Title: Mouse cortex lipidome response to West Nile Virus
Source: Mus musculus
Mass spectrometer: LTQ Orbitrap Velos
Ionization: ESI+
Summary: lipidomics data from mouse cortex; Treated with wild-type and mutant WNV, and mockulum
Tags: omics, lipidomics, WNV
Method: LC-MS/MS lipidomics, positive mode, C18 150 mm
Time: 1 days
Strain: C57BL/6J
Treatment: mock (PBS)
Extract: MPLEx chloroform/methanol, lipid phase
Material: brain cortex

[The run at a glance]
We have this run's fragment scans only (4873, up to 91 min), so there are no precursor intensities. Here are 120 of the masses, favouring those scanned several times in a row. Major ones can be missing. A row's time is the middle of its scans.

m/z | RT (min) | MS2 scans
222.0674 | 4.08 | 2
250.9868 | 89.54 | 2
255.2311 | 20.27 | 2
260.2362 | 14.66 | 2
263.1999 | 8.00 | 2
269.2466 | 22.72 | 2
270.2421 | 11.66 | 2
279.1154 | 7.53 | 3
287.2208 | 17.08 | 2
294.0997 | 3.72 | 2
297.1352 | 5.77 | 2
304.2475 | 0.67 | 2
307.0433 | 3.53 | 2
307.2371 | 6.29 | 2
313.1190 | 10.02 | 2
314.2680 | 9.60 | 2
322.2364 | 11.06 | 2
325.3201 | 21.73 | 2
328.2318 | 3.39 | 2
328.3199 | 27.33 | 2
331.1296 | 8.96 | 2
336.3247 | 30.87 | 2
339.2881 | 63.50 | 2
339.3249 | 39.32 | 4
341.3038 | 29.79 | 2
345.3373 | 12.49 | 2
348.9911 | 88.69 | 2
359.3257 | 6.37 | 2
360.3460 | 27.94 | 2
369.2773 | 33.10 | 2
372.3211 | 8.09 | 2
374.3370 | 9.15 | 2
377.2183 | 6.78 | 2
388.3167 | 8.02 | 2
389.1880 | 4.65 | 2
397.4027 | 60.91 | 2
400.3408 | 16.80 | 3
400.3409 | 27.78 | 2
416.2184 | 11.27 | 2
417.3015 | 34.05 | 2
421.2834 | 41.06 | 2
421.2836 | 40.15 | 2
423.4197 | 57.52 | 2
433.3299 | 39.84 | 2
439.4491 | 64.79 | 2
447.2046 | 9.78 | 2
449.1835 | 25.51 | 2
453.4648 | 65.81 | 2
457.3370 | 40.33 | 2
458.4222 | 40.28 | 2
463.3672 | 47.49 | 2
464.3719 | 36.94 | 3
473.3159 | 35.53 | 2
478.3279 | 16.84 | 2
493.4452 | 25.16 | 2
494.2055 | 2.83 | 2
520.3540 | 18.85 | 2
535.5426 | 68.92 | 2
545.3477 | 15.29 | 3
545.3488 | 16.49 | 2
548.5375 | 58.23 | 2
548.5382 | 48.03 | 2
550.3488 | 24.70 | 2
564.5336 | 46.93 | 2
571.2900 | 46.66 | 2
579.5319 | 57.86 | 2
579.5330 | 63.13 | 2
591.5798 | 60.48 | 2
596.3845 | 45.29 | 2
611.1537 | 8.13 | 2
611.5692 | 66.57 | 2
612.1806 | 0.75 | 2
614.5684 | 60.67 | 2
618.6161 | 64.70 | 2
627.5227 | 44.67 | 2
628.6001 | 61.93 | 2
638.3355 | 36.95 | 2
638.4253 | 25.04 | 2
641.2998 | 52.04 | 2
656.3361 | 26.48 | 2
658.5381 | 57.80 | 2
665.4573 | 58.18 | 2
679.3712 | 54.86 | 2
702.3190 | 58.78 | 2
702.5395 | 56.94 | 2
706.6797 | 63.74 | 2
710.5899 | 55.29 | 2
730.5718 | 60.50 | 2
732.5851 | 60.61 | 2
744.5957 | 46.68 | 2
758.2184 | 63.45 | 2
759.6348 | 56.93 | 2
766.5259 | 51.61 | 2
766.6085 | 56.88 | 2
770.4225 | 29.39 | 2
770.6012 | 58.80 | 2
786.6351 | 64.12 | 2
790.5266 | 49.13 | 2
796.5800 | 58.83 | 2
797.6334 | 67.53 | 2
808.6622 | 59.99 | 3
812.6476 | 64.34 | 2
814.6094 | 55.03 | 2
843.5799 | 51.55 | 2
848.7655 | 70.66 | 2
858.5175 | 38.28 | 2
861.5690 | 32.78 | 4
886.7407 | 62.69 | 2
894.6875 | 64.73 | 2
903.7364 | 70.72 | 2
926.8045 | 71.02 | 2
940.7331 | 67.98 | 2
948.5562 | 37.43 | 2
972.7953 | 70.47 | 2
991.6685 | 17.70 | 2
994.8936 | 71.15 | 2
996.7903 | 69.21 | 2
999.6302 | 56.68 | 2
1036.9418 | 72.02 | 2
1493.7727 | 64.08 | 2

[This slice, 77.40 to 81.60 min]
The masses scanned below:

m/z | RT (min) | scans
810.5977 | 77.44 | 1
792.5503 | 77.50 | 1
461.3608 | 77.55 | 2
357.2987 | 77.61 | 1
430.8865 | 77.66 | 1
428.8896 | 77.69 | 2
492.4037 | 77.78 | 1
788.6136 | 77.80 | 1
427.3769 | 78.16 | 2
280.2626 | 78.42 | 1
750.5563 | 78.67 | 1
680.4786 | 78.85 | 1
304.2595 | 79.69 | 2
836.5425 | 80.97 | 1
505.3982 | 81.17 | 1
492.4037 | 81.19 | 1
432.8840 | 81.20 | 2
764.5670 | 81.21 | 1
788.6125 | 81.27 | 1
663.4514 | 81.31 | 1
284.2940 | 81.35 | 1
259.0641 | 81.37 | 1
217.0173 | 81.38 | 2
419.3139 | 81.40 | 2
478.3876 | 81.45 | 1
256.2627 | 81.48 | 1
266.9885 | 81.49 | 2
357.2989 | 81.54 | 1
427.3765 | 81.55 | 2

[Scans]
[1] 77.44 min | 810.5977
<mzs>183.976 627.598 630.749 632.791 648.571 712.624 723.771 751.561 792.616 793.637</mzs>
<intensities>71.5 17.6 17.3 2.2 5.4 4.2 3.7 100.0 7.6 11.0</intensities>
Ion formula probably C46H85NO8P+. Class: Glycerophospholipids.
Fragment ions:
712.624 C46H82NO4+ loss of H3PO4
751.561 C44H80O7P+ loss of C2H5NO

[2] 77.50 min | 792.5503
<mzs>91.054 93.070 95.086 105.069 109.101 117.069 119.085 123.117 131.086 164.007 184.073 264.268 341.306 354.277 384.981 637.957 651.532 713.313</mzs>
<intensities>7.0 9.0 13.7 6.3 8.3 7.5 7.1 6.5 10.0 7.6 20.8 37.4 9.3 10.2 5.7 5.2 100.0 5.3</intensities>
The ion is C45H79NO8P+.

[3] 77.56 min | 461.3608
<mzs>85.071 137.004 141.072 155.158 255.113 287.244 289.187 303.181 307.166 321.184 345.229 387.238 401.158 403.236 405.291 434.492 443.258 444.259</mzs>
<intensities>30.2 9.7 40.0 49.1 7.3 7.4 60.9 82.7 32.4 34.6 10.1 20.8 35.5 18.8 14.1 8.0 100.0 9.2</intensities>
Ion formula probably C29H49O4+. A better scan would help confirm this. Some main peaks are unassigned, so the spectrum may be mixed.

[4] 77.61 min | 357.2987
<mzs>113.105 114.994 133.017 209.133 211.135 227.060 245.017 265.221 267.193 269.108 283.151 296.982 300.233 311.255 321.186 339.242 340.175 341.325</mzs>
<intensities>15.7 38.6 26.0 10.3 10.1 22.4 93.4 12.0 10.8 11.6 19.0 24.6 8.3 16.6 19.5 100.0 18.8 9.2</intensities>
Ion formula probably C21H41O4+. A better scan would help confirm this. Some main peaks are unassigned, so the spectrum may be mixed.

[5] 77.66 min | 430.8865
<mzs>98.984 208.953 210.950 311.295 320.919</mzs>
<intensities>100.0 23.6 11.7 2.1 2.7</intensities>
Tentatively Tris(1,3-dichloro-2-propyl) phosphate, O=P(OC(CCl)CCl)(OC(CCl)CCl)OC(CCl)CCl (C9H15Cl6O4P, [M+H]+). The selected precursor is its M+2 isotope peak.

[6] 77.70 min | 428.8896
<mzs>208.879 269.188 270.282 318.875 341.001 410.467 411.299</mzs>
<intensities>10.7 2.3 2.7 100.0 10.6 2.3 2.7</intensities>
Likely inorganic or metal-containing ion.

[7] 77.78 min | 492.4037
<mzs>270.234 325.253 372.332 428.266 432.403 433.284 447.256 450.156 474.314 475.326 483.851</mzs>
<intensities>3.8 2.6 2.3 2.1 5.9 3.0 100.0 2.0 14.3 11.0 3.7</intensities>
Ion formula probably C30H54NO4+. A better scan would help confirm this. Some main peaks are unassigned, so the spectrum may be mixed.

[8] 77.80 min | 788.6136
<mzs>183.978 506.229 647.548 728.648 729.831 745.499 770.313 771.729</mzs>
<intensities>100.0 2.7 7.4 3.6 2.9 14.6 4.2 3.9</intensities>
Ion formula probably C44H87NO8P+.

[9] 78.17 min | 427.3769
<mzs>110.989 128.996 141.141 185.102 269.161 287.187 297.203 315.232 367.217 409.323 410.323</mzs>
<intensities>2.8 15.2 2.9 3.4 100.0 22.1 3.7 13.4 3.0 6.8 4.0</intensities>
The ion is C26H51O4+. A better scan would help confirm this. Some main peaks are unassigned, so the spectrum may be mixed.

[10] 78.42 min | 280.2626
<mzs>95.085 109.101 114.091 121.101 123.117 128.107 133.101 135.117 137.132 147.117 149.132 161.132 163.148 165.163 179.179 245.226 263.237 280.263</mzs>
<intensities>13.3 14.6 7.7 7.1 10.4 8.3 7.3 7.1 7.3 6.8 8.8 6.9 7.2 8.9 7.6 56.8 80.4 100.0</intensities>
C18H34NO+; most likely C18H33NO as [M+H]+. No structure assigned. Class: Fatty Acyls.
Fragment ions:
95.085 C7H11+
109.101 C8H13+
114.091 C6H12NO+
121.101 C9H13+
123.117 C9H15+
128.107 C7H14NO+
133.101 C10H13+
135.117 C10H15+
137.132 C10H17+
147.117 C11H15+
149.132 C11H17+
163.148 C12H19+
165.163 C12H21+
179.179 C13H23+
245.226 C18H29+ loss of H2O + NH3
263.237 C18H31O+ loss of NH3
280.263 precursor

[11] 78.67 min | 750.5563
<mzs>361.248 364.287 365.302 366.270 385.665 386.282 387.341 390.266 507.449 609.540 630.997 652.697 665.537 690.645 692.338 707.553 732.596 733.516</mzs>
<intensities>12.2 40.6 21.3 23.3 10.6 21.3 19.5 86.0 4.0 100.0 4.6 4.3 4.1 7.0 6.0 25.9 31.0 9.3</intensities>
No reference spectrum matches. No formula scored well. Neutral losses: HNCO to 707.553, C2H8NO4P to 609.540.

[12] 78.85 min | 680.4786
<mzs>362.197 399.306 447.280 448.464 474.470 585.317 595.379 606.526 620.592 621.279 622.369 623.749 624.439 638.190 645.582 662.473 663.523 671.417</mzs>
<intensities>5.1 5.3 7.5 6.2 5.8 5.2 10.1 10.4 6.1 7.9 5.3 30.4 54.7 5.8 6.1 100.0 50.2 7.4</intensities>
Ion formula probably C42H67NO4P+. This ion alone may not settle the call.

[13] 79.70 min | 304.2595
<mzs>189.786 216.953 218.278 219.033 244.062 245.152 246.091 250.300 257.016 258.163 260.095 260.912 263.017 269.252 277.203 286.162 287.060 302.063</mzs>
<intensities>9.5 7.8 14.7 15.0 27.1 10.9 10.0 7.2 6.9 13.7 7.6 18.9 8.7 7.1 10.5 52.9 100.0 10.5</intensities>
The ion is C18H35NNaO+. This ion alone may not settle the call. Some main peaks are unassigned, so the spectrum may be mixed.

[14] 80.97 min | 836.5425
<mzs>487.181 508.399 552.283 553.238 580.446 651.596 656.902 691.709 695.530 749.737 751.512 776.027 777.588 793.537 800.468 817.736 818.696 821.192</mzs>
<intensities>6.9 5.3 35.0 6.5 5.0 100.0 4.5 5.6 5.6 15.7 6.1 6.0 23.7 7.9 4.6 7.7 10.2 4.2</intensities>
Tentatively the lipid PS 40:6 (C46H78NO10P, [M+H]+). A better scan would help confirm this.
Fragment ions:
508.399 C30H54NO5+
552.283 C29H45O8P+•
651.596 C44H77NO2+•
793.537 C45H78O9P+ loss of HNCO

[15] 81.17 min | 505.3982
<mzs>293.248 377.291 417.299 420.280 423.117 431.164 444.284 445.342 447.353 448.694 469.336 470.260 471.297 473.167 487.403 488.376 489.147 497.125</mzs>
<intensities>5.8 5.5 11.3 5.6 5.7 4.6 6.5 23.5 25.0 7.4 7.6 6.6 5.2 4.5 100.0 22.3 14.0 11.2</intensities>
Ion formula probably C30H53N2O4+. A better scan would help confirm this. Some main peaks are unassigned, so the spectrum may be mixed.

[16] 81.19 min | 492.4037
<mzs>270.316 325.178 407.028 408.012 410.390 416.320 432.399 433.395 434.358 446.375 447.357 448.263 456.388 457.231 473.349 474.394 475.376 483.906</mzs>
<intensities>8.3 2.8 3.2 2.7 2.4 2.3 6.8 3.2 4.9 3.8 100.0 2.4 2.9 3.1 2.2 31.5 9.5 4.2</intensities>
Ion formula probably C30H54NO4+. Some main peaks are unassigned, so the spectrum may be mixed.

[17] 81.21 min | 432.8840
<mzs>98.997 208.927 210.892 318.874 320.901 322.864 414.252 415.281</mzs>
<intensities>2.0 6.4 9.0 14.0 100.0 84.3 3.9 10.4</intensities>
Likely inorganic or metal-containing ion. A better scan would help confirm this.

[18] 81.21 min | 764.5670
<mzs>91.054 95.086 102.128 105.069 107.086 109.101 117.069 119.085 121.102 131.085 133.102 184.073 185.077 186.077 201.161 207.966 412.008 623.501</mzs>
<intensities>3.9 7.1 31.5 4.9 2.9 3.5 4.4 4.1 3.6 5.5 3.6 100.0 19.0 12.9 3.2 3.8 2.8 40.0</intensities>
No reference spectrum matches. No formula scored well. Small ions: 131.085 C10H11+, 102.128 C6H16N+, 95.086 C7H11+.

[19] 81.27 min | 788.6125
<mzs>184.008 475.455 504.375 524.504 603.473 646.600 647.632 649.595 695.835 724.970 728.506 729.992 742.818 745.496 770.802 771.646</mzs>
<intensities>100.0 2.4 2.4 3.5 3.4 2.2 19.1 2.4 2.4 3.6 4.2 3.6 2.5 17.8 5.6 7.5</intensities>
Ion formula probably C44H87NO8P+.

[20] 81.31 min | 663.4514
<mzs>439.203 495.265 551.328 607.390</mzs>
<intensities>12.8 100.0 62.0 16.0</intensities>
[M+H]+ of C42H63O4P, probably Tris(2,4-di-tert-butylphenyl)phosphate, CC(C)(C)c1ccc(OP(=O)(Oc2ccc(C(C)(C)C)cc2C(C)(C)C)Oc2ccc(C(C)(C)C)cc2C(C)(C)C)c(C(C)(C)C)c1. Class: Organic phosphoric acids and derivatives.
Fragment ions:
439.203 C26H32O4P+
495.265 C30H40O4P+
551.328 C34H48O4P+
607.390 C38H56O4P+ loss of C4H8
Candidates for C42H63O4P [M+H]+, with the chance of each:
Tris(2,4-di-tert-butylphenyl)phosphate, CC(C)(C)c1ccc(OP(=O)(Oc2ccc(C(C)(C)C)cc2C(C)(C)C)Oc2ccc(C(C)(C)C)cc2C(C)(C)C)c(C(C)(C)C)c1, p=0.80
tris(3,5-ditert-butylphenyl) phosphate, CC(C)(C)c1cc(OP(=O)(Oc2cc(C(C)(C)C)cc(C(C)(C)C)c2)Oc2cc(C(C)(C)C)cc(C(C)(C)C)c2)cc(C(C)(C)C)c1, p=0.04
other, p=0.16

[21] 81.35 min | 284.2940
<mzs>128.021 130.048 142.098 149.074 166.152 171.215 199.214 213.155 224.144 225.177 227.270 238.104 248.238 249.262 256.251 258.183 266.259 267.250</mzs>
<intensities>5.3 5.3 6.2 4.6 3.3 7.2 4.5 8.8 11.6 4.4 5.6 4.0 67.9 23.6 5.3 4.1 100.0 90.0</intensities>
Ion formula probably C18H38NO+.

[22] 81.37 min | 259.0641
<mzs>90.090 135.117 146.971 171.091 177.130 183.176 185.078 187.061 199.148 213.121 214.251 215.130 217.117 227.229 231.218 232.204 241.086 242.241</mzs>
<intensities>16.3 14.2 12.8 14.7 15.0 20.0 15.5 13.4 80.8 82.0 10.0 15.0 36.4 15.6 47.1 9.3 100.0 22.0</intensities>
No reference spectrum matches. No formula scored well. Small ions: 171.091 C11H11N2+, 135.117 C10H15+.

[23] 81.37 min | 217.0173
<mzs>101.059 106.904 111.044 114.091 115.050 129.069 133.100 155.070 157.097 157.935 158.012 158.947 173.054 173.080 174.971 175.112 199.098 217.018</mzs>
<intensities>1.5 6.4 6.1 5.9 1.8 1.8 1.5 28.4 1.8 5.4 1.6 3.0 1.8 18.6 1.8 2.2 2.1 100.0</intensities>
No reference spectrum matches. No formula scored well. Small ions: 111.044 C6H7O2+.

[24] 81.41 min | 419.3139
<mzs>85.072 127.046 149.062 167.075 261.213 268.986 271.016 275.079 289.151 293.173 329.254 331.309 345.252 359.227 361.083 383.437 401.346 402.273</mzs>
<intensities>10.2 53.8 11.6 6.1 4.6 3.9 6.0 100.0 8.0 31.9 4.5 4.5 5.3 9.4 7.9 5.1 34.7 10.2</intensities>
Ion formula probably C26H43O4+. A better scan would help confirm this. Some main peaks are unassigned, so the spectrum may be mixed.

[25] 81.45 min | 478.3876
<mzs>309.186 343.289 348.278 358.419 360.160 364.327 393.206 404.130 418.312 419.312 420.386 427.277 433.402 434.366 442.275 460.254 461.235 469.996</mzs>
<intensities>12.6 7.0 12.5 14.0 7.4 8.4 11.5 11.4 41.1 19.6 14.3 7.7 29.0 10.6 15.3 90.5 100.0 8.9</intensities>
Ion formula probably C29H52NO4+. A better scan would help confirm this.

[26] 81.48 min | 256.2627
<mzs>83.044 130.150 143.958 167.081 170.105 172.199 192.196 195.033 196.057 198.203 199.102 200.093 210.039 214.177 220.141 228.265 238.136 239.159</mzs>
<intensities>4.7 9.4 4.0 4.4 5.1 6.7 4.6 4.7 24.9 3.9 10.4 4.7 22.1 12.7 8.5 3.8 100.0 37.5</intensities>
Ion formula probably C16H34NO+. Some main peaks are unassigned, so the spectrum may be mixed.

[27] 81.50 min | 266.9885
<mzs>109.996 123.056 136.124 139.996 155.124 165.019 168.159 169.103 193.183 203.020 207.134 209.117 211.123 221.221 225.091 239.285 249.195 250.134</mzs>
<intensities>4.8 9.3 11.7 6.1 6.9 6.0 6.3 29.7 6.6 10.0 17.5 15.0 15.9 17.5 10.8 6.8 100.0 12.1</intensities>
Likely inorganic or metal-containing ion. A better scan would help confirm this.

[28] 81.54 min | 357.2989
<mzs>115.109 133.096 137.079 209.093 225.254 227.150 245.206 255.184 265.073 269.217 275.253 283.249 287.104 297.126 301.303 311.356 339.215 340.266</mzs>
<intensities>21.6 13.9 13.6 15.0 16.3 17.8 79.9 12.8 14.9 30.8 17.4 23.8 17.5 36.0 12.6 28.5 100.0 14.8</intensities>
Ion formula probably C21H41O4+. A better scan would help confirm this. Some main peaks are unassigned, so the spectrum may be mixed.

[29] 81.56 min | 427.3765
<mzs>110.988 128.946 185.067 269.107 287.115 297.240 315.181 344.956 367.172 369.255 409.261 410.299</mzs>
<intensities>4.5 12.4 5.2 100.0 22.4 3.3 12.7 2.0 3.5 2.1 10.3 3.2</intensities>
The ion is C26H51O4+. A better scan would help confirm this. Some main peaks are unassigned, so the spectrum may be mixed.

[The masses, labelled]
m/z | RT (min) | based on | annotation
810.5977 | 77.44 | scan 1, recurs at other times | tentatively C46H85NO8P+ (perhaps background, or a peak's tail)
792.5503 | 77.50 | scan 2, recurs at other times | probably C45H79NO8P+ (perhaps background, or a peak's tail)
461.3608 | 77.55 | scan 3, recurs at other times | tentatively C29H49O4+ (the spectrum may be mixed) (perhaps background, or a peak's tail)
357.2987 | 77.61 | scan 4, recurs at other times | tentatively C21H41O4+ (the spectrum may be mixed) (perhaps background, or a peak's tail)
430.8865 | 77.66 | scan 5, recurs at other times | perhaps an isotope peak of C9H16Cl6O4P+ (perhaps background, or a peak's tail)
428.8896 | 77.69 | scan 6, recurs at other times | probably an inorganic or metal-containing ion (perhaps background, or a peak's tail)
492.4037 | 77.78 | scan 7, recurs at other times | tentatively C30H54NO4+ (the spectrum may be mixed) (perhaps background, or a peak's tail)
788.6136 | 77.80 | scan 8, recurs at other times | tentatively C44H87NO8P+ (perhaps background, or a peak's tail)
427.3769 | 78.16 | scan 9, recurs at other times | probably C26H51O4+ (the spectrum may be mixed) (perhaps background, or a peak's tail)
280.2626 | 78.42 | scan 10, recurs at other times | probably C18H33NO [M+H]+ (perhaps background, or a peak's tail)
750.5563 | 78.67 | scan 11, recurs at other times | unknown (perhaps background, or a peak's tail)
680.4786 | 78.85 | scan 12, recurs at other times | tentatively C42H67NO4P+ (perhaps background, or a peak's tail)
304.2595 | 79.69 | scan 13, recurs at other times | probably C18H35NNaO+ (the spectrum may be mixed) (perhaps background, or a peak's tail)
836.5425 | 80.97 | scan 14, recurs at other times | tentatively PS 40:6, C46H78NO10P [M+H]+ (perhaps background, or a peak's tail)
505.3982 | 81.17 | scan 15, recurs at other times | tentatively C30H53N2O4+ (the spectrum may be mixed) (perhaps background, or a peak's tail)
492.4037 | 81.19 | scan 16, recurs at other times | tentatively C30H54NO4+ (the spectrum may be mixed) (perhaps background, or a peak's tail)
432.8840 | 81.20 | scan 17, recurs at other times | probably an inorganic or metal-containing ion (perhaps background, or a peak's tail)
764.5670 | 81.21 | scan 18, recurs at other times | unknown (perhaps background, or a peak's tail)
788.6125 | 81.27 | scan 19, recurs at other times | tentatively C44H87NO8P+ (perhaps background, or a peak's tail)
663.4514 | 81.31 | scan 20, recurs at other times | likely Tris(2,4-di-tert-butylphenyl)phosphate, C42H63O4P [M+H]+, usually a lab contaminant (perhaps background, or a peak's tail)
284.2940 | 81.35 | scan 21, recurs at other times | tentatively C18H38NO+ (perhaps background, or a peak's tail)
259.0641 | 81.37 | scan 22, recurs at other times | unknown (perhaps background, or a peak's tail)
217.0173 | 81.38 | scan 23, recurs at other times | unknown (perhaps background, or a peak's tail)
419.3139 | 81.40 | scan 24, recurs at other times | tentatively C26H43O4+ (the spectrum may be mixed) (perhaps background, or a peak's tail)
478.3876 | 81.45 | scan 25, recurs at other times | tentatively C29H52NO4+ (perhaps background, or a peak's tail)
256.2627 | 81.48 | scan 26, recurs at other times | tentatively C16H34NO+ (the spectrum may be mixed) (perhaps background, or a peak's tail)
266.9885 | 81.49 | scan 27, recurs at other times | probably an inorganic or metal-containing ion (perhaps background, or a peak's tail)
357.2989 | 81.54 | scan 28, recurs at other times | tentatively C21H41O4+ (the spectrum may be mixed) (perhaps background, or a peak's tail)
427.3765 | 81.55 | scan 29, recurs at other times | probably C26H51O4+ (the spectrum may be mixed) (perhaps background, or a peak's tail)